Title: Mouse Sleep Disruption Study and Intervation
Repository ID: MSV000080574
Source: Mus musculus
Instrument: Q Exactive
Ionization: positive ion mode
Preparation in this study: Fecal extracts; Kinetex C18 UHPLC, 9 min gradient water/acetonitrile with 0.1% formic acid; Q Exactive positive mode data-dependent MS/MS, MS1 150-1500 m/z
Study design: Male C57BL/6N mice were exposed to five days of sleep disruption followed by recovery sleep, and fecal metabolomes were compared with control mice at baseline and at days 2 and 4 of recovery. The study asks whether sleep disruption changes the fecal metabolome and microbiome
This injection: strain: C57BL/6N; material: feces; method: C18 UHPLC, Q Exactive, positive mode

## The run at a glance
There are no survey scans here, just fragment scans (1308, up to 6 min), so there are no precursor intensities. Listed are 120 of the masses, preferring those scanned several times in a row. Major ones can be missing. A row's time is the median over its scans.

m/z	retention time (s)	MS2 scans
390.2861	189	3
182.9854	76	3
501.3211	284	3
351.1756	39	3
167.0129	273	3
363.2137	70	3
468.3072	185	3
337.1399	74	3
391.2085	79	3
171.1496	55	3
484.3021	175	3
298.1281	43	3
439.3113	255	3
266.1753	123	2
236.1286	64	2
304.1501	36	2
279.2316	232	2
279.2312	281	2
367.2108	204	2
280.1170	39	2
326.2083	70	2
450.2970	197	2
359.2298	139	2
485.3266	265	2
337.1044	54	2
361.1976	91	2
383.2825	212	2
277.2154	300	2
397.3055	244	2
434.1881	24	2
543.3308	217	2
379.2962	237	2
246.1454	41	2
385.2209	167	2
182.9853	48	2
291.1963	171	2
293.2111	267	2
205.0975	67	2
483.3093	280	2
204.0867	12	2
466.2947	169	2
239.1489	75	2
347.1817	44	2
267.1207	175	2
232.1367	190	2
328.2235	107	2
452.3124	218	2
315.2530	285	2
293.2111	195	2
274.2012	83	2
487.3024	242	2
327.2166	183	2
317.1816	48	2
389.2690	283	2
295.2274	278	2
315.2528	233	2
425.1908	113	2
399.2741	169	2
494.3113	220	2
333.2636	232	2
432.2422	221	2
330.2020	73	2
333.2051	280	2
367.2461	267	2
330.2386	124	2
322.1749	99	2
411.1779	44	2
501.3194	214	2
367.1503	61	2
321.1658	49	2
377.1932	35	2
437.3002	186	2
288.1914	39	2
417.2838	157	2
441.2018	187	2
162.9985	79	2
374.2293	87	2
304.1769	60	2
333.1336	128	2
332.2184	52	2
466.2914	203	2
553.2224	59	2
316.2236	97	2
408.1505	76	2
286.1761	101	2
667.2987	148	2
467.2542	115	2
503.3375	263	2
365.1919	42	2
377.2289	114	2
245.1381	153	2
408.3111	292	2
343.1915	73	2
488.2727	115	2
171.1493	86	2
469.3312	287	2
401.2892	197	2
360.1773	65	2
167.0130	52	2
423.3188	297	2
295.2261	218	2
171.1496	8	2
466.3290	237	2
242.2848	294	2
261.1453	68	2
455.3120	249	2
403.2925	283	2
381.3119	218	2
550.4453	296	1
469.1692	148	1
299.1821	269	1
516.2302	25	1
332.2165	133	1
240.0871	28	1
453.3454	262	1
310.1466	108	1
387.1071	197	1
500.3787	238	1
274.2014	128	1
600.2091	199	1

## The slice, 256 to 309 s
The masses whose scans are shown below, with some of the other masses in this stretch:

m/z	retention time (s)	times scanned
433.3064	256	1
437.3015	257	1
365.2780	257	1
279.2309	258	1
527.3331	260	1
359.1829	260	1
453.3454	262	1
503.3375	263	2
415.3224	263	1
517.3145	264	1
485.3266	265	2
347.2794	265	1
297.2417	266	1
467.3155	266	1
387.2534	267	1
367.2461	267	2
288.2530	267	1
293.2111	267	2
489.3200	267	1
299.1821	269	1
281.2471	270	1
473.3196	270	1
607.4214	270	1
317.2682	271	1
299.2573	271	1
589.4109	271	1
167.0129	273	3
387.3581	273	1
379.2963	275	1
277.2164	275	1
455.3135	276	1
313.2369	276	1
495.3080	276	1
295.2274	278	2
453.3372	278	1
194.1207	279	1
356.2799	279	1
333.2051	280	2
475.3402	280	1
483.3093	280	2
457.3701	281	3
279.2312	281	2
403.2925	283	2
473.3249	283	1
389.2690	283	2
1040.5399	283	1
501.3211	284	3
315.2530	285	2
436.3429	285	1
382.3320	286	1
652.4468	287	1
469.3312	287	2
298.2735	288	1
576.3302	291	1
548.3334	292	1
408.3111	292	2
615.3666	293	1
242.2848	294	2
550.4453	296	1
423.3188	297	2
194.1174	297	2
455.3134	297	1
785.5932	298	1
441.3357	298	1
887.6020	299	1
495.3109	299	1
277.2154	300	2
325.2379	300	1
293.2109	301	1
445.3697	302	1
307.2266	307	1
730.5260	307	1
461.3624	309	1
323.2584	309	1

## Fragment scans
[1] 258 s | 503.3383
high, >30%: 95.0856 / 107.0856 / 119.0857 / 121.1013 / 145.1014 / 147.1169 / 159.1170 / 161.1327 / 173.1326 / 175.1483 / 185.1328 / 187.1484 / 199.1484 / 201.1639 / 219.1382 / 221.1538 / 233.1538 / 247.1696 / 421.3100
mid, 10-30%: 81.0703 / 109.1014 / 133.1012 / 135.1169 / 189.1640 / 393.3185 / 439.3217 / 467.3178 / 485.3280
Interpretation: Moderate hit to ilexgeninA, CC1CCC2(C(=O)O)CCC3(C)C(=CCC4C5(C)CCC(O)C(C)(C(=O)O)C5CCC43C)C2C1(C)O; C30H46O6 as [M+H]+. The formula is firmer than the structure.
Fragment ions:
81.0703: C6H9+
95.0856: C7H11+
107.0856: C8H11+
109.1014: C8H13+
119.0857: C9H11+
121.1013: C9H13+
133.1012: C10H13+
135.1169: C10H15+
145.1014: C11H13+
147.1169: C11H15+
159.1170: C12H15+
161.1327: C12H17+
173.1326: C13H17+
175.1483: C13H19+
185.1328: C14H17+
187.1484: C14H19+
189.1640: C14H21+
199.1484: C15H19+
201.1639: C15H21+
219.1382: C14H19O2+
221.1538: C14H21O2+
247.1696: C16H23O2+
421.3100: C29H41O2+
439.3217: C29H43O3+ loss of CH2O2 + H2O
467.3178: C30H43O4+ loss of 2 H2O
485.3280: C30H45O5+ loss of H2O

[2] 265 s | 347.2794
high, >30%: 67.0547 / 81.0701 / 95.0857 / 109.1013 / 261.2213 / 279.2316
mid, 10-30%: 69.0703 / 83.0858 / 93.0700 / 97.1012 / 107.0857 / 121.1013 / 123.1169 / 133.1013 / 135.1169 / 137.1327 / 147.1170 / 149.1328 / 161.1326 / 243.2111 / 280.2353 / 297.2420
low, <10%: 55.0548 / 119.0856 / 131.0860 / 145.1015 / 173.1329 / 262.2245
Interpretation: Ion C19H39O5+, likely [M+H]+ of C19H38O5; structure open. Class: Fatty Acyls.
Chance of each structure for C19H38O5 [M+H]+:
0.04 methyl 9,10,18-trihydroxyoctadecanoate, COC(=O)CCCCCCCC(O)C(O)CCCCCCCCO
0.04 9,18-dihydroxy-10-methoxyoctadecanoic acid, COC(CCCCCCCCO)C(O)CCCCCCCC(=O)O
0.04 10,18-dihydroxy-9-methoxyoctadecanoic acid, COC(CCCCCCCC(=O)O)C(O)CCCCCCCCO
0.88 none of these
Fragment ions:
55.0548: C4H7+
67.0547: C5H7+
69.0703: C5H9+
81.0701: C6H9+
83.0858: C6H11+
93.0700: C7H9+
95.0857: C7H11+
97.1012: C7H13+
107.0857: C8H11+
109.1013: C8H13+
119.0856: C9H11+
121.1013: C9H13+
123.1169: C9H15+
131.0860: C10H11+
133.1013: C10H13+
135.1169: C10H15+
137.1327: C10H17+
145.1015: C11H13+
147.1170: C11H15+
149.1328: C11H17+
161.1326: C12H17+
173.1329: C13H17+
243.2111: C18H27+
261.2213: C18H29O+
279.2316: C18H31O2+
297.2420: C18H33O3+

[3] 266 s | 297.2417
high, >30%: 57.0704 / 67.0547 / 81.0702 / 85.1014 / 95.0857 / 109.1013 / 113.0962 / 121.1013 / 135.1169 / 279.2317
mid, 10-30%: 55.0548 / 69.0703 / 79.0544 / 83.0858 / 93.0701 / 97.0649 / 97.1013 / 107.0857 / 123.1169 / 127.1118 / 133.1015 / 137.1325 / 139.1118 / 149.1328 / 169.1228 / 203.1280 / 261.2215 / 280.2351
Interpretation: Composition C18H33O3+; not identified further.
Fragment ions:
55.0548: C4H7+
57.0704: C4H9+
67.0547: C5H7+
69.0703: C5H9+
79.0544: C6H7+
81.0702: C6H9+
83.0858: C6H11+
85.1014: C6H13+
93.0701: C7H9+
95.0857: C7H11+
97.0649: C6H9O+
97.1013: C7H13+
107.0857: C8H11+ loss of C10H22O3
109.1013: C8H13+ loss of C10H20O3
113.0962: C7H13O+ loss of C11H20O2
121.1013: C9H13+ loss of C9H20O3
123.1169: C9H15+ loss of C9H18O3
127.1118: C8H15O+ loss of C10H18O2
133.1015: C10H13+
135.1169: C10H15+ loss of C8H18O3
137.1325: C10H17+ loss of C8H16O3
139.1118: C9H15O+ loss of C9H18O2
149.1328: C11H17+ loss of C7H16O3
169.1228: C10H17O2+ loss of C8H16O
261.2215: C18H29O+ loss of 2 H2O
279.2317: C18H31O2+ loss of H2O

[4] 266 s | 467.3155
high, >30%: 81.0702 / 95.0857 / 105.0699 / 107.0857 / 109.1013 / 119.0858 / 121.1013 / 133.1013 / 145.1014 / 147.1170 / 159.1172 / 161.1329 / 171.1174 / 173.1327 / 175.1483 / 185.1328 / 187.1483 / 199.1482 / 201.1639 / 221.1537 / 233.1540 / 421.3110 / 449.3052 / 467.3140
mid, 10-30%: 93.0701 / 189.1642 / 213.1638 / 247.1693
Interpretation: Appears at about the same time as scan 1, and the two masses fit one molecule, C30H46O6, as [M+H]+ there and [M+H-2H2O]+ here. That would make the ion C30H43O4+.
Fragment ions:
81.0702: C6H9+
93.0701: C7H9+
95.0857: C7H11+
105.0699: C8H9+
107.0857: C8H11+
109.1013: C8H13+
119.0858: C9H11+
121.1013: C9H13+
133.1013: C10H13+
145.1014: C11H13+
147.1170: C11H15+
159.1172: C12H15+
161.1329: C12H17+
171.1174: C13H15+
173.1327: C13H17+
175.1483: C13H19+
185.1328: C14H17+
187.1483: C14H19+
189.1642: C14H21+
199.1482: C15H19+
201.1639: C15H21+
213.1638: C16H21+
247.1693: C16H23O2+
421.3110: C29H41O2+ loss of CH2O2
449.3052: C30H41O3+ loss of H2O
467.3140: C30H43O4+ (precursor)

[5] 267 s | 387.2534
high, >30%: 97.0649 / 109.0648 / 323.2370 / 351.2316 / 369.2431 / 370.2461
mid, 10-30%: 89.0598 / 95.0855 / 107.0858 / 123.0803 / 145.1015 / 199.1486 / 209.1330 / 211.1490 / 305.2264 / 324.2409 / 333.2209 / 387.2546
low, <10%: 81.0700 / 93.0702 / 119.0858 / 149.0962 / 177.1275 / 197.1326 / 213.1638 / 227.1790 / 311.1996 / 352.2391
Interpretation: Composition C24H35O4+; not identified further. Class: Steroids and steroid derivatives.
Fragment ions:
81.0700: C6H9+
93.0702: C7H9+
95.0855: C7H11+
97.0649: C6H9O+
107.0858: C8H11+
109.0648: C7H9O+
119.0858: C9H11+
123.0803: C8H11O+
145.1015: C11H13+
149.0962: C10H13O+
177.1275: C12H17O+
197.1326: C15H17+ loss of C9H18O4
199.1486: C15H19+ loss of C9H16O4
209.1330: C16H17+ loss of C8H18O4
211.1490: C16H19+ loss of C8H16O4
213.1638: C16H21+ loss of C8H14O4
227.1790: C17H23+ loss of C7H12O4
305.2264: C23H29+
311.1996: C21H27O2+ loss of C3H8O2
323.2370: C23H31O+ loss of CH2O2 + H2O
333.2209: C24H29O+ loss of 3 H2O
351.2316: C24H31O2+ loss of 2 H2O
369.2431: C24H33O3+ loss of H2O
387.2546: C24H35O4+ (precursor)

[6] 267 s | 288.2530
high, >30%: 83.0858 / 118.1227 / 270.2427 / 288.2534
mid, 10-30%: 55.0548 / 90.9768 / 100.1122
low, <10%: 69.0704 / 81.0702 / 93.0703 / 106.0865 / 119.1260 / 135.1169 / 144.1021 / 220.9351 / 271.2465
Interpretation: Ion C16H34NO3+, likely [M+H]+ of C16H33NO3; structure open. Class: Fatty Acyls.
Fragment ions:
55.0548: C4H7+
69.0704: C5H9+
83.0858: C6H11+
100.1122: C6H14N+ loss of C10H20O3
118.1227: C6H16NO+ loss of C10H18O2
135.1169: C10H15+
144.1021: C7H14NO2+ loss of C9H20O
270.2427: C16H32NO2+ loss of H2O
288.2534: C16H34NO3+ (precursor)

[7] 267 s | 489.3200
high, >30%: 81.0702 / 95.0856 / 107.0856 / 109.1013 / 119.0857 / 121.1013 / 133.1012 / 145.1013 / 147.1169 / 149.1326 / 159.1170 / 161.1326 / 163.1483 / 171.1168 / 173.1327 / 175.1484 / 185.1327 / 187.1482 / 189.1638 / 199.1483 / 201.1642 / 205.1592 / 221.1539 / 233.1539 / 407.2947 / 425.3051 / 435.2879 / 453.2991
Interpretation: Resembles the [M+H]+ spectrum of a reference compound (CC1CCC2(C(=O)O)CCC3(C)C(=CCC4C5(C)C(O)C(O)C(O)C(C)(C)C5CCC43C)C2C1(C)O, m/z 505.3524); the precursor differs by -CH4. Formula C29H44O6, [M+H]+. The scaffold is a hypothesis.
Fragment ions:
95.0856: C7H11+
107.0856: C8H11+
119.0857: C9H11+
121.1013: C9H13+
133.1012: C10H13+
145.1013: C11H13+
147.1169: C11H15+
149.1326: C11H17+
159.1170: C12H15+
161.1326: C12H17+
163.1483: C12H19+
171.1168: C13H15+
173.1327: C13H17+
175.1484: C13H19+
185.1327: C14H17+
187.1482: C14H19+
189.1638: C14H21+
199.1483: C15H19+
201.1642: C15H21+
205.1592: C14H21O+
407.2947: C28H39O2+
425.3051: C28H41O3+ loss of CH2O2 + H2O
435.2879: C29H39O3+ loss of 3 H2O
453.2991: C29H41O4+ loss of 2 H2O

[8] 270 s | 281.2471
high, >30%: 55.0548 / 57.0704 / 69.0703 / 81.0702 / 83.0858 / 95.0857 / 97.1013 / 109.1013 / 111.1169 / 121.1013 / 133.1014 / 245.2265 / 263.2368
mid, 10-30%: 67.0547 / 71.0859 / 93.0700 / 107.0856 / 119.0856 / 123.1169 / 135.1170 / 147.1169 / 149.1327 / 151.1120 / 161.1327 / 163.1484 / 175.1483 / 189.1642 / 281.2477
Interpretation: Composition C18H33O2+; not identified further.
Fragment ions:
55.0548: C4H7+
57.0704: C4H9+
67.0547: C5H7+
69.0703: C5H9+
71.0859: C5H11+
81.0702: C6H9+
83.0858: C6H11+ loss of C12H22O2
93.0700: C7H9+ loss of C11H24O2
95.0857: C7H11+ loss of C11H22O2
97.1013: C7H13+ loss of C11H20O2
107.0856: C8H11+ loss of C10H22O2
109.1013: C8H13+ loss of C10H20O2
111.1169: C8H15+ loss of C10H18O2
119.0856: C9H11+
121.1013: C9H13+ loss of C9H20O2
123.1169: C9H15+ loss of C9H18O2
133.1014: C10H13+
135.1170: C10H15+ loss of C8H18O2
147.1169: C11H15+
149.1327: C11H17+ loss of C7H16O2
151.1120: C10H15O+ loss of C8H18O
163.1484: C12H19+ loss of C6H14O2
245.2265: C18H29+ loss of 2 H2O
263.2368: C18H31O+ loss of H2O
281.2477: C18H33O2+ (precursor)

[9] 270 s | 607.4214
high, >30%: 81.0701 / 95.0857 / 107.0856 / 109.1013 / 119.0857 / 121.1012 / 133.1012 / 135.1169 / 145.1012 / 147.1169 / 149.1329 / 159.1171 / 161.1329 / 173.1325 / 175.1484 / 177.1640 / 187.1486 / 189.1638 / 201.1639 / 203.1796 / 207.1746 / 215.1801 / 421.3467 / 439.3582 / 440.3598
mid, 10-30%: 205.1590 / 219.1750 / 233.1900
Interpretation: Ion C35H59O8+, likely [M+H]+ of C35H58O8; structure open.
Chance of each structure for C35H58O8 [M+H]+:
0.13 CC1(C)CC2C3=CCC4C5(C)CCC(O)C(C)(CO)C5CCC4(C)C3(C)CCC2(C)C(OC2OCC(O)C(O)C2O)C1O
0.05 CC1(C)CC2C3=CCC4C5(C)CCC(O)C(C)(CO)C5CCC4(C)C3(C)CCC2(C)C(O)C1OC1OCC(O)C(O)C1O
0.82 none of these
Fragment ions:
81.0701: C6H9+
95.0857: C7H11+
107.0856: C8H11+
109.1013: C8H13+
119.0857: C9H11+
121.1012: C9H13+
133.1012: C10H13+
135.1169: C10H15+
145.1012: C11H13+
147.1169: C11H15+
149.1329: C11H17+
159.1171: C12H15+
161.1329: C12H17+
173.1325: C13H17+
175.1484: C13H19+
177.1640: C13H21+
187.1486: C14H19+
189.1638: C14H21+
201.1639: C15H21+
203.1796: C15H23+
205.1590: C14H21O+
207.1746: C14H23O+
215.1801: C16H23+
219.1750: C15H23O+
233.1900: C16H25O+
439.3582: C30H47O2+ loss of C5H12O6

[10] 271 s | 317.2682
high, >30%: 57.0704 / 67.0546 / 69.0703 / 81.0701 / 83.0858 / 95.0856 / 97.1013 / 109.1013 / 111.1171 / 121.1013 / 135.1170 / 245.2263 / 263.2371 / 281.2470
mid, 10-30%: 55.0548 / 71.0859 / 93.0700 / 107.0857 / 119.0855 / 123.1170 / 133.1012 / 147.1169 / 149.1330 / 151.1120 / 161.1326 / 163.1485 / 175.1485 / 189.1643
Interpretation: Ion C18H37O4+, likely [M+H]+ of C18H36O4; structure open.
Fragment ions:
55.0548: C4H7+
57.0704: C4H9+
67.0546: C5H7+
69.0703: C5H9+
71.0859: C5H11+
81.0701: C6H9+
83.0858: C6H11+
93.0700: C7H9+
95.0856: C7H11+
97.1013: C7H13+
107.0857: C8H11+
109.1013: C8H13+
111.1171: C8H15+
119.0855: C9H11+
121.1013: C9H13+
123.1170: C9H15+
133.1012: C10H13+
135.1170: C10H15+
147.1169: C11H15+
149.1330: C11H17+
151.1120: C10H15O+
161.1326: C12H17+
163.1485: C12H19+
245.2263: C18H29+
263.2371: C18H31O+ loss of 3 H2O
281.2470: C18H33O2+ loss of 2 H2O

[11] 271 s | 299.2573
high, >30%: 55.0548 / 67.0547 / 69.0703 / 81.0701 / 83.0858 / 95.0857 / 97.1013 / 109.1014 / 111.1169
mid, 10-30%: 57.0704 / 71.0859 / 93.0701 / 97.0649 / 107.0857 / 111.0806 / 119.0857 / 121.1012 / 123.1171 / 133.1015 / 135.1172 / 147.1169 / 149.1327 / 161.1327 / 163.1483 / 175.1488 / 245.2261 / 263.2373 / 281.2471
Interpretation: Comes out with scan 10, and together they fit one molecule, C18H36O4, as [M+H]+ there and [M+H-H2O]+ here. The ion is then C18H35O3+.
Fragment ions:
55.0548: C4H7+
57.0704: C4H9+
67.0547: C5H7+
69.0703: C5H9+
71.0859: C5H11+
81.0701: C6H9+
83.0858: C6H11+
93.0701: C7H9+
95.0857: C7H11+
97.0649: C6H9O+
97.1013: C7H13+
107.0857: C8H11+
109.1014: C8H13+ loss of C10H22O3
111.0806: C7H11O+ loss of C11H24O2
111.1169: C8H15+ loss of C10H20O3
119.0857: C9H11+
121.1012: C9H13+
123.1171: C9H15+ loss of C9H20O3
133.1015: C10H13+
135.1172: C10H15+
147.1169: C11H15+
149.1327: C11H17+
161.1327: C12H17+
163.1483: C12H19+
245.2261: C18H29+ loss of 3 H2O
263.2373: C18H31O+ loss of 2 H2O
281.2471: C18H33O2+ loss of H2O

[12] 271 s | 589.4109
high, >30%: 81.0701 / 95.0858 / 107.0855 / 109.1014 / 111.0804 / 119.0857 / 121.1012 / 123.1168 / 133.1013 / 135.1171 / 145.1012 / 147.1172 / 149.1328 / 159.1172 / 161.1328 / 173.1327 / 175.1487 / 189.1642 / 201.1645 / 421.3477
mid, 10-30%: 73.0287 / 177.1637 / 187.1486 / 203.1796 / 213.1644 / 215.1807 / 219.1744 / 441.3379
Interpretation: Appears at about the same time as scan 9, and the two masses fit one molecule, C35H58O8, as [M+H]+ there and [M+H-H2O]+ here. The ion is then C35H57O7+.
Fragment ions:
73.0287: C3H5O2+
81.0701: C6H9+
95.0858: C7H11+
107.0855: C8H11+
109.1014: C8H13+
111.0804: C7H11O+
119.0857: C9H11+
121.1012: C9H13+
123.1168: C9H15+
133.1013: C10H13+
135.1171: C10H15+
145.1012: C11H13+
147.1172: C11H15+
149.1328: C11H17+
159.1172: C12H15+
161.1328: C12H17+
173.1327: C13H17+
175.1487: C13H19+
177.1637: C13H21+
187.1486: C14H19+
189.1642: C14H21+
201.1645: C15H21+
203.1796: C15H23+
213.1644: C16H21+
215.1807: C16H23+
219.1744: C15H23O+
421.3477: C30H45O+ loss of C5H12O6
441.3379: C29H45O3+ loss of C6H12O4

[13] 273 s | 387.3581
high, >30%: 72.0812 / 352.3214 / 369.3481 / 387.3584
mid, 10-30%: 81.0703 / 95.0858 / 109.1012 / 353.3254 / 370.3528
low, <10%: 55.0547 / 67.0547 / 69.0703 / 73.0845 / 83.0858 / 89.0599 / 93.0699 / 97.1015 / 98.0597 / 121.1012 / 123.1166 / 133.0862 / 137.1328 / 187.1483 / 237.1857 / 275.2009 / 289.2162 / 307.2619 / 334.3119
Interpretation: Ion C22H47N2O3+, likely [M+H]+ of C22H46N2O3; structure open.
Chance of each structure for C22H46N2O3 [M+H]+:
0.11 CCCCCCCCC(O)C(O)CCCCCCCC(=O)NCCCCN (in silico)
0.89 none of these
Fragment ions:
67.0547: C5H7+
69.0703: C5H9+
72.0812: C4H10N+
81.0703: C6H9+
83.0858: C6H11+
95.0858: C7H11+
109.1012: C8H13+
334.3119: C22H40NO+ loss of 2 H2O + NH3
352.3214: C22H42NO2+ loss of H2O + NH3
369.3481: C22H45N2O2+ loss of H2O
387.3584: C22H47N2O3+ (precursor)

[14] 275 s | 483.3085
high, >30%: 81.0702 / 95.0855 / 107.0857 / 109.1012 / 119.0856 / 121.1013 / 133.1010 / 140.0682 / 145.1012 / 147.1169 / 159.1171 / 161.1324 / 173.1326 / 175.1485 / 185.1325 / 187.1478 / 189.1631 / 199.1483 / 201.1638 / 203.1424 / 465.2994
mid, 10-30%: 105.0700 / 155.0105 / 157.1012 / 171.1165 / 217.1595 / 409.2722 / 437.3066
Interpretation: Composition C30H43O5+; not identified further.
Fragment ions:
81.0702: C6H9+
95.0855: C7H11+
105.0700: C8H9+
107.0857: C8H11+
109.1012: C8H13+
119.0856: C9H11+
121.1013: C9H13+
133.1010: C10H13+
145.1012: C11H13+
147.1169: C11H15+
157.1012: C12H13+
159.1171: C12H15+
161.1324: C12H17+
171.1165: C13H15+
173.1326: C13H17+
175.1485: C13H19+
185.1325: C14H17+
187.1478: C14H19+
189.1631: C14H21+
199.1483: C15H19+
201.1638: C15H21+
203.1424: C14H19O+
217.1595: C15H21O+
409.2722: C27H37O3+ loss of C3H6O2
437.3066: C29H41O3+ loss of CH2O2
465.2994: C30H41O4+ loss of H2O

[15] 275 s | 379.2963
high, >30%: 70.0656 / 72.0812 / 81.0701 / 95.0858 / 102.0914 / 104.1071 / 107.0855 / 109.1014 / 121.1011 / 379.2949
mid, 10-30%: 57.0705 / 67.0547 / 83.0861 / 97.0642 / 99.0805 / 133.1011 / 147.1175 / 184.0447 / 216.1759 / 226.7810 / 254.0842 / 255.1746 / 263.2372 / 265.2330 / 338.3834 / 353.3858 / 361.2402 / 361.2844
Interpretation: Best ion formula, uncertain: C22H39N2O3+.
Fragment ions:
57.0705: C4H9+
67.0547: C5H7+
70.0656: C4H8N+
72.0812: C4H10N+
81.0701: C6H9+
83.0861: C6H11+
95.0858: C7H11+
97.0642: C6H9O+
99.0805: C6H11O+
102.0914: C5H12NO+
104.1071: C5H14NO+
107.0855: C8H11+
109.1014: C8H13+
121.1011: C9H13+
133.1011: C10H13+
147.1175: C11H15+
216.1759: C15H22N+ loss of C7H17NO3
263.2372: C18H31O+ loss of C4H8N2O2
361.2844: C22H37N2O2+ loss of H2O
379.2949: C22H39N2O3+ (precursor)

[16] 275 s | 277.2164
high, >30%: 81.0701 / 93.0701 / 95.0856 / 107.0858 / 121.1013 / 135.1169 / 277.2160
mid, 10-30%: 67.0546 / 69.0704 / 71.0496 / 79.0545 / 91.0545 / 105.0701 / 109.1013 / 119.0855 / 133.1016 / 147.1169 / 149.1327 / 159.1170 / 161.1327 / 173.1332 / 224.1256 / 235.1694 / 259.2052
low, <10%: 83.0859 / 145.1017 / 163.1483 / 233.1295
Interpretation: Composition C18H29O2+; not identified further.
Fragment ions:
67.0546: C5H7+
69.0704: C5H9+
71.0496: C4H7O+
79.0545: C6H7+ loss of C12H22O2
81.0701: C6H9+ loss of C12H20O2
83.0859: C6H11+ loss of C12H18O2
91.0545: C7H7+ loss of C11H22O2
93.0701: C7H9+ loss of C11H20O2
95.0856: C7H11+ loss of C11H18O2
105.0701: C8H9+ loss of C10H20O2
107.0858: C8H11+ loss of C10H18O2
109.1013: C8H13+ loss of C10H16O2
119.0855: C9H11+ loss of C9H18O2
121.1013: C9H13+ loss of C9H16O2
133.1016: C10H13+ loss of C8H16O2
135.1169: C10H15+ loss of C8H14O2
145.1017: C11H13+ loss of C7H16O2
147.1169: C11H15+ loss of C7H14O2
149.1327: C11H17+ loss of C7H12O2
159.1170: C12H15+ loss of C6H14O2
161.1327: C12H17+ loss of C6H12O2
163.1483: C12H19+ loss of C6H10O2
173.1332: C13H17+ loss of C5H12O2
235.1694: C15H23O2+ loss of C3H6
259.2052: C18H27O+ loss of H2O
277.2160: C18H29O2+ (precursor)

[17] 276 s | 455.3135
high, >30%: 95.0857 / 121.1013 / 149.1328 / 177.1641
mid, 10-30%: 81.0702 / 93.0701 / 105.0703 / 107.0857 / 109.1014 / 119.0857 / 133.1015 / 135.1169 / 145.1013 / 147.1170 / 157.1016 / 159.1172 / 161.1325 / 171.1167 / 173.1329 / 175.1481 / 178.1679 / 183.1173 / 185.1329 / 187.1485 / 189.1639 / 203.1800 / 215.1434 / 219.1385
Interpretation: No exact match. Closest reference: Asiatic Acid, CC1CCC2(C(=O)O)CCC3(C)C(=CCC4C5(C)CC(O)C(O)C(C)(CO)C5CCC43C)C2C1C ([M+H-H2O]+ 471.3469), shifted by -16.0313 (-CH4). Ion formula C29H43O4+. The formula is firmer than the structure.
Fragment ions:
81.0702: C6H9+
93.0701: C7H9+
95.0857: C7H11+
105.0703: C8H9+
107.0857: C8H11+
109.1014: C8H13+
119.0857: C9H11+
121.1013: C9H13+
133.1015: C10H13+
135.1169: C10H15+
145.1013: C11H13+
147.1170: C11H15+
149.1328: C11H17+
157.1016: C12H13+
159.1172: C12H15+
161.1325: C12H17+
171.1167: C13H15+
173.1329: C13H17+
175.1481: C13H19+
177.1641: C13H21+
183.1173: C14H15+
185.1329: C14H17+
187.1485: C14H19+
189.1639: C14H21+
203.1800: C15H23+

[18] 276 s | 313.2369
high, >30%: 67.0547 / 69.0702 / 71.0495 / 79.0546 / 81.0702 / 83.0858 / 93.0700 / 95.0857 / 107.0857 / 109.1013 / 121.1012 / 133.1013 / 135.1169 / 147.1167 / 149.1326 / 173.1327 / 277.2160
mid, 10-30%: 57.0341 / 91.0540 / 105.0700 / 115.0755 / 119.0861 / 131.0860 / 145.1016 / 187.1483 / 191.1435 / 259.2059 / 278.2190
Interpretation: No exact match. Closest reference: FA 18:2;O ([M+H]+ 297.2424), shifted by +15.9949 (+O). That gives C18H32O4 ([M+H]+). Likely change: an extra oxygen (hydroxylated or oxidized form). The scaffold is a hypothesis.
Fragment ions:
67.0547: C5H7+
69.0702: C5H9+
71.0495: C4H7O+
79.0546: C6H7+
81.0702: C6H9+
83.0858: C6H11+
91.0540: C7H7+
93.0700: C7H9+
95.0857: C7H11+
105.0700: C8H9+
107.0857: C8H11+
109.1013: C8H13+
115.0755: C6H11O2+ loss of C12H22O2
119.0861: C9H11+
121.1012: C9H13+ loss of C9H20O4
131.0860: C10H11+
133.1013: C10H13+
135.1169: C10H15+ loss of C8H18O4
145.1016: C11H13+
147.1167: C11H15+
149.1326: C11H17+ loss of C7H16O4
259.2059: C18H27O+ loss of 3 H2O
277.2160: C18H29O2+ loss of 2 H2O

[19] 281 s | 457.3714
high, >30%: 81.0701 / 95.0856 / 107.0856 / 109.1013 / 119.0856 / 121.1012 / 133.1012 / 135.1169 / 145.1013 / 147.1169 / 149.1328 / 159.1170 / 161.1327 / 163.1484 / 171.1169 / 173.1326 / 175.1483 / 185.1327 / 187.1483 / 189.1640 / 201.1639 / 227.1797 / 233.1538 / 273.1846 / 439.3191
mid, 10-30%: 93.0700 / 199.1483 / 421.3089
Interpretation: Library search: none. Tentative formulas, best first: C27H53O3S+ 0.31. Small ions: 173.1326 C13H17+, 171.1169 C13H15+, 163.1484 C12H19+, 161.1327 C12H17+, 159.1170 C12H15+, 149.1328 C11H17+, 147.1169 C11H15+, 145.1013 C11H13+, 135.1169 C10H15+, 133.1012 C10H13+, 121.1012 C9H13+, 119.0856 C9H11+, 109.1013 C8H13+, 107.0856 C8H11+, 95.0856 C7H11+, 93.0700 C7H9+, 81.0701 C6H9+.

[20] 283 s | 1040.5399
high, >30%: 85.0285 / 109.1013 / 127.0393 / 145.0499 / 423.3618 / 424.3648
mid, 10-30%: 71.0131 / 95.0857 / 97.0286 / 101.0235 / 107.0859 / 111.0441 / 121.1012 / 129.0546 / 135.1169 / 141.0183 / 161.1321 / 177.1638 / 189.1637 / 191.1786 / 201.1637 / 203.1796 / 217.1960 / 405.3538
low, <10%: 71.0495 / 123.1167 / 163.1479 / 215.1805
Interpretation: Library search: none. No confident formula. Small ions: 163.1479 C12H19+, 161.1321 C12H17+, 135.1169 C10H15+, 123.1167 C9H15+, 121.1012 C9H13+, 109.1013 C8H13+, 107.0859 C8H11+, 101.0235 C4H5O3+, 95.0857 C7H11+, 85.0285 C4H5O2+, 71.0495 C4H7O+, 71.0131 C3H3O2+.

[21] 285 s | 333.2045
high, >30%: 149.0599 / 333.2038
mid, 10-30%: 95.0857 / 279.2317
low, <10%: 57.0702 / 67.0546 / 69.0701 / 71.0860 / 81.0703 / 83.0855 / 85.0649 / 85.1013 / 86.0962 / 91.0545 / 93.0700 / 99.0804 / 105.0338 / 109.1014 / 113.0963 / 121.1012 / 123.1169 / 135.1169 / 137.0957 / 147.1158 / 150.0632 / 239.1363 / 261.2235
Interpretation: Ion C18H30NaO4+, likely [M+Na]+ of C18H30O4; structure open.
Fragment ions:
67.0546: C5H7+
81.0703: C6H9+
91.0545: C7H7+
95.0857: C7H11+
105.0338: C7H5O+
109.1014: C8H13+
149.0599: C9H9O2+
333.2038: C18H30NaO4+ (precursor)

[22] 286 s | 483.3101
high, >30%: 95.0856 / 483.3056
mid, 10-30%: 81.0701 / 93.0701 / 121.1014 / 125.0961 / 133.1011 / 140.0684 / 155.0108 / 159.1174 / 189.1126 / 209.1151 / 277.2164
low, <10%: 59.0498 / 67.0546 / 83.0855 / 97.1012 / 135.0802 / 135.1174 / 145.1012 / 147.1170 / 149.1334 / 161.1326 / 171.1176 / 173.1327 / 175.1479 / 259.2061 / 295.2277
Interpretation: Ion C28H44NaO5+, likely [M+Na]+ of C28H44O5; structure open. This scan alone may not settle the call.
Fragment ions:
59.0498: C3H7O+
67.0546: C5H7+
81.0701: C6H9+
83.0855: C6H11+
93.0701: C7H9+
95.0856: C7H11+
97.1012: C7H13+
121.1014: C9H13+
125.0961: C8H13O+
133.1011: C10H13+
135.0802: C9H11O+
135.1174: C10H15+
145.1012: C11H13+
147.1170: C11H15+
149.1334: C11H17+
159.1174: C12H15+
161.1326: C12H17+
171.1176: C13H15+
173.1327: C13H17+
175.1479: C13H19+
189.1126: C9H17O4+
209.1151: C10H18NaO3+
259.2061: C18H27O+
277.2164: C18H29O2+
295.2277: C18H31O3+ loss of C10H13NaO2
483.3056: C28H44NaO5+ (precursor)

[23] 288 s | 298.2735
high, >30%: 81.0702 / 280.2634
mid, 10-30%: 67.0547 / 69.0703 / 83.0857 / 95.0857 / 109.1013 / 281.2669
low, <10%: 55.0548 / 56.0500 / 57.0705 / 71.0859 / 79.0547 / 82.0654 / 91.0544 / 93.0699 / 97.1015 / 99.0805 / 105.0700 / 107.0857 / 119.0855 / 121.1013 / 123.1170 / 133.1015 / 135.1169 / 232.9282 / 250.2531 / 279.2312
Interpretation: Tentatively the lipid SPB 18:2;O2 (C18H35NO2, [M+H]+).
Fragment ions:
55.0548: C4H7+
56.0500: C3H6N+
57.0705: C4H9+
67.0547: C5H7+
69.0703: C5H9+
71.0859: C5H11+
79.0547: C6H7+
81.0702: C6H9+
83.0857: C6H11+
91.0544: C7H7+
93.0699: C7H9+
95.0857: C7H11+
97.1015: C7H13+
99.0805: C6H11O+ loss of C12H25NO
105.0700: C8H9+
107.0857: C8H11+
109.1013: C8H13+ loss of C10H23NO2
119.0855: C9H11+
121.1013: C9H13+
123.1170: C9H15+ loss of C9H21NO2
133.1015: C10H13+
135.1169: C10H15+
250.2531: C17H32N+ loss of CH4O2
280.2634: C18H34NO+ loss of H2O

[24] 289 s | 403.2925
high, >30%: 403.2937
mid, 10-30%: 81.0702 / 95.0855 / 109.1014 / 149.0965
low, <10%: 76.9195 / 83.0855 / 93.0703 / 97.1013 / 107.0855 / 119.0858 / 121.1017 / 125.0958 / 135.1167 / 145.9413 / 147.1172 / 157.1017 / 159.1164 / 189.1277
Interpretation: Best ion formula, uncertain: C22H40N2NaO3+. This ion alone may not settle the call.
Fragment ions:
81.0702: C6H9+
83.0855: C6H11+
93.0703: C7H9+
95.0855: C7H11+
97.1013: C7H13+
107.0855: C8H11+
109.1014: C8H13+
119.0858: C9H11+
121.1017: C9H13+
125.0958: C8H13O+
135.1167: C10H15+
147.1172: C11H15+
149.0965: C10H13O+
157.1017: C12H13+
159.1164: C12H15+
189.1277: C13H17O+
403.2937: C22H40N2NaO3+ (precursor)

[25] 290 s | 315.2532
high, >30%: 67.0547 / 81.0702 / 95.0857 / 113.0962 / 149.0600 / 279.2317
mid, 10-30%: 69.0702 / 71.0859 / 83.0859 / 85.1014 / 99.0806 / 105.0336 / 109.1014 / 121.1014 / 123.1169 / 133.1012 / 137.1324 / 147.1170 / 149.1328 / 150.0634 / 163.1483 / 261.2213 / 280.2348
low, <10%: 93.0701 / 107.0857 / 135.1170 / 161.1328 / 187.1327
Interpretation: Composition C18H35O4+; not identified further. This ion alone may not settle the call.
Fragment ions:
67.0547: C5H7+
69.0702: C5H9+
71.0859: C5H11+
81.0702: C6H9+
83.0859: C6H11+
85.1014: C6H13+
93.0701: C7H9+
95.0857: C7H11+
99.0806: C6H11O+
105.0336: C7H5O+
107.0857: C8H11+
109.1014: C8H13+
113.0962: C7H13O+
121.1014: C9H13+
123.1169: C9H15+ loss of C9H20O4
133.1012: C10H13+
135.1170: C10H15+
137.1324: C10H17+ loss of C8H18O4
147.1170: C11H15+
149.1328: C11H17+
161.1328: C12H17+
163.1483: C12H19+
187.1327: C10H19O3+ loss of C8H16O
261.2213: C18H29O+ loss of 3 H2O
279.2317: C18H31O2+ loss of 2 H2O

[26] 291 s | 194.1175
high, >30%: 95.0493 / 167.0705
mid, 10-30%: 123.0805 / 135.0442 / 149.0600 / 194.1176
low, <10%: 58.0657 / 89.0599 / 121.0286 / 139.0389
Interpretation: Composition C11H16NO2+; not identified further.
Fragment ions:
58.0657: C3H8N+ loss of C8H8O2
95.0493: C6H7O+ loss of C5H9NO
121.0286: C7H5O2+ loss of C4H11N
123.0805: C8H11O+ loss of C3H5NO
135.0442: C8H7O2+ loss of C3H9N
149.0600: C9H9O2+ loss of C2H7N
194.1176: C11H16NO2+ (precursor)

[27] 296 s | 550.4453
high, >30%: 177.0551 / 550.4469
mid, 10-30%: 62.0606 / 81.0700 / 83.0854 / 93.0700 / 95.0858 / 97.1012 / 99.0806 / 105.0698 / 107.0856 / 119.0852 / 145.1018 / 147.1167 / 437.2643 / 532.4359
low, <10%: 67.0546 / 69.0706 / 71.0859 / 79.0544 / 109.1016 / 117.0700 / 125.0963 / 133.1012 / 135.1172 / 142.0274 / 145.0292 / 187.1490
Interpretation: Best ion formula, uncertain: C33H60NO5+.
Fragment ions:
62.0606: C2H8NO+
67.0546: C5H7+
69.0706: C5H9+
71.0859: C5H11+
79.0544: C6H7+
81.0700: C6H9+
83.0854: C6H11+
93.0700: C7H9+
95.0858: C7H11+
97.1012: C7H13+
99.0806: C6H11O+
105.0698: C8H9+
107.0856: C8H11+
109.1016: C8H13+
117.0700: C9H9+
119.0852: C9H11+
125.0963: C8H13O+
133.1012: C10H13+
135.1172: C10H15+
145.0292: C9H5O2+
145.1018: C11H13+
147.1167: C11H15+
177.0551: C10H9O3+
187.1490: C14H19+
532.4359: C33H58NO4+ loss of H2O
550.4469: C33H60NO5+ (precursor)

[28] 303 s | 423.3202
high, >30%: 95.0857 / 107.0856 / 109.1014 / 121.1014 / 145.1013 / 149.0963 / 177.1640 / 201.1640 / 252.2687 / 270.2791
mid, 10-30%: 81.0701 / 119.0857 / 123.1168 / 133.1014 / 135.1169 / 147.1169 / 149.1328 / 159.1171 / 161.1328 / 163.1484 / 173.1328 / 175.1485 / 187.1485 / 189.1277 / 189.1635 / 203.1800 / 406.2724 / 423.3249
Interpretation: Best ion formula, uncertain: C24H43N2O4+. This scan alone may not settle the call.
Fragment ions:
81.0701: C6H9+
95.0857: C7H11+
107.0856: C8H11+
109.1014: C8H13+
119.0857: C9H11+
121.1014: C9H13+
123.1168: C9H15+
133.1014: C10H13+
135.1169: C10H15+
145.1013: C11H13+
147.1169: C11H15+
149.0963: C10H13O+
149.1328: C11H17+
159.1171: C12H15+
161.1328: C12H17+
163.1484: C12H19+
173.1328: C13H17+
175.1485: C13H19+
177.1640: C13H21+
187.1485: C14H19+
189.1277: C13H17O+
189.1635: C14H21+
201.1640: C15H21+
203.1800: C15H23+
252.2687: C17H34N+ loss of C7H9NO4
270.2791: C17H36NO+ loss of C7H7NO3
423.3249: C24H43N2O4+ (precursor)

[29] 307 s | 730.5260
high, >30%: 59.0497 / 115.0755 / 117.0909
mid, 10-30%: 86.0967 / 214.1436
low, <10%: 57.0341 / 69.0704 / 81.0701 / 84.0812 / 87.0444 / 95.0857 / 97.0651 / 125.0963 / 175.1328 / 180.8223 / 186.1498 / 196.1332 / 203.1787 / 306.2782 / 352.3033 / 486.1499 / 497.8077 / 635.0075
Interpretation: Best ion formula, uncertain: C36H76NO13+.
Fragment ions:
57.0341: C3H5O+
59.0497: C3H7O+
69.0704: C5H9+
81.0701: C6H9+
95.0857: C7H11+
97.0651: C6H9O+
115.0755: C6H11O2+
117.0909: C6H13O2+
125.0963: C8H13O+
175.1328: C9H19O3+
186.1498: C10H20NO2+
196.1332: C11H18NO2+
214.1436: C11H20NO3+
306.2782: C20H36NO+

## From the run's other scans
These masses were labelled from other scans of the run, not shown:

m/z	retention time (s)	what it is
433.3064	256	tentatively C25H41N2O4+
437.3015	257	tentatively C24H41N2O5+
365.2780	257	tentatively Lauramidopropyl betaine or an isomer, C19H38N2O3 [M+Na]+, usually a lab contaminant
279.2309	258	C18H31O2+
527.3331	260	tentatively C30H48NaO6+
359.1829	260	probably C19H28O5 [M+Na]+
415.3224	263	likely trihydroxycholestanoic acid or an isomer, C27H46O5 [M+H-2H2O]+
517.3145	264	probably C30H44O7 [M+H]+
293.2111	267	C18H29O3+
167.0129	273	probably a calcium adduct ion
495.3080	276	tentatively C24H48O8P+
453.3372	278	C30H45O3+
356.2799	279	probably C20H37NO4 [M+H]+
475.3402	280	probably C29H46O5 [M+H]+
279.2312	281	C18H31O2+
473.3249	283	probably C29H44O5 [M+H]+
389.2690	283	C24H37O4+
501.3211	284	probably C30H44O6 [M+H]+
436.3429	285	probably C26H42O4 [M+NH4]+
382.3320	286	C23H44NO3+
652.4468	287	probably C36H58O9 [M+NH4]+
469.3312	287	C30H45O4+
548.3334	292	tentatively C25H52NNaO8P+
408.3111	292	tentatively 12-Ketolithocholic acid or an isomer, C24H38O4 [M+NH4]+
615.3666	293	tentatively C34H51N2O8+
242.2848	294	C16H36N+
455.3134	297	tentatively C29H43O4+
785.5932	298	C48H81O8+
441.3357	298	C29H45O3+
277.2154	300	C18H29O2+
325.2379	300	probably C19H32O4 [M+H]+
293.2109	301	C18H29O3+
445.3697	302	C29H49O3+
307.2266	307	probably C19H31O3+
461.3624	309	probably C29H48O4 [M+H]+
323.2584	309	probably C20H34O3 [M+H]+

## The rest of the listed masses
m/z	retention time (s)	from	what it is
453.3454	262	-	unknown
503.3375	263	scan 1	tentatively ilexgeninA or an isomer, C30H46O6 [M+H]+
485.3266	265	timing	probably [M+H-H2O]+ of the molecule that gives 503.3375 (tentatively ilexgeninA or an isomer)
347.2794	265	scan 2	probably C19H38O5 [M+H]+
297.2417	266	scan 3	C18H33O3+
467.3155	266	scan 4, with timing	probably [M+H-2H2O]+ of the molecule that gives 503.3375 (tentatively ilexgeninA or an isomer)
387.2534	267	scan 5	C24H35O4+
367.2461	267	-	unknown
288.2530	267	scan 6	probably C16H33NO3 [M+H]+
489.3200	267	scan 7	probably C29H44O6 [M+H]+
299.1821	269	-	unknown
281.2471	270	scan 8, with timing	probably [M+H-2H2O]+ of the molecule that gives 317.2682 (C18H36O4)
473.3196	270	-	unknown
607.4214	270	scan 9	probably C35H58O8 [M+H]+
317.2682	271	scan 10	probably C18H36O4 [M+H]+
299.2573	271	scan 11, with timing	probably [M+H-H2O]+ of the molecule that gives 317.2682 (C18H36O4)
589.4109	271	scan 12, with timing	probably [M+H-H2O]+ of the molecule that gives 607.4214 (C35H58O8)
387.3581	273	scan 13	probably C22H46N2O3 [M+H]+
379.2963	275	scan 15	tentatively C22H39N2O3+
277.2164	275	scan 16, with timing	probably [M+H-2H2O]+ of the molecule that gives 313.2369 (C18H32O4)
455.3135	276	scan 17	C29H43O4+
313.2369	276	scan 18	probably C18H32O4 [M+H]+
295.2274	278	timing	probably [M+H-H2O]+ of the molecule that gives 313.2369 (C18H32O4)
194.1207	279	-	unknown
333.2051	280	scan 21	probably C18H30O4 [M+Na]+
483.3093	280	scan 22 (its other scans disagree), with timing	probably C28H44O5 [M+Na]+, though it may just be [M+H-H2O]+ of the molecule that gives 501.3211 (C30H44O6)
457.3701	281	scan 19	unknown
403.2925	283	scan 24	tentatively C22H40N2NaO3+
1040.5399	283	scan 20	unknown
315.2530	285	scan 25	probably C18H35O4+
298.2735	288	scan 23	tentatively SPB 18:2;O2, C18H35NO2 [M+H]+
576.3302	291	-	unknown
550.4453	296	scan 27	tentatively C33H60NO5+
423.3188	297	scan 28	tentatively C24H43N2O4+
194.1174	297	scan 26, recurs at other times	C11H16NO2+ (perhaps background, or a peak's tail)
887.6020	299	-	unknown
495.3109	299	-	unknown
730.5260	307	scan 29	tentatively C36H76NO13+

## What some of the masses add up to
- At 263 s, 3 masses probably come from one molecule, tentatively ilexgeninA or an isomer (C30H46O6): 503.3375 [M+H]+, 485.3266 [M+H-H2O]+ and 467.3155 [M+H-2H2O]+.
- At 270 s, 2 masses probably come from one molecule, C35H58O8: 607.4214 [M+H]+ and 589.4109 [M+H-H2O]+.
- At 271 s, 3 masses probably come from one molecule, C18H36O4: 317.2682 [M+H]+, 299.2573 [M+H-H2O]+ and 281.2471 [M+H-2H2O]+.
- At 276 s, 3 masses probably come from one molecule, C18H32O4: 313.2369 [M+H]+, 295.2274 [M+H-H2O]+ and 277.2164 [M+H-2H2O]+.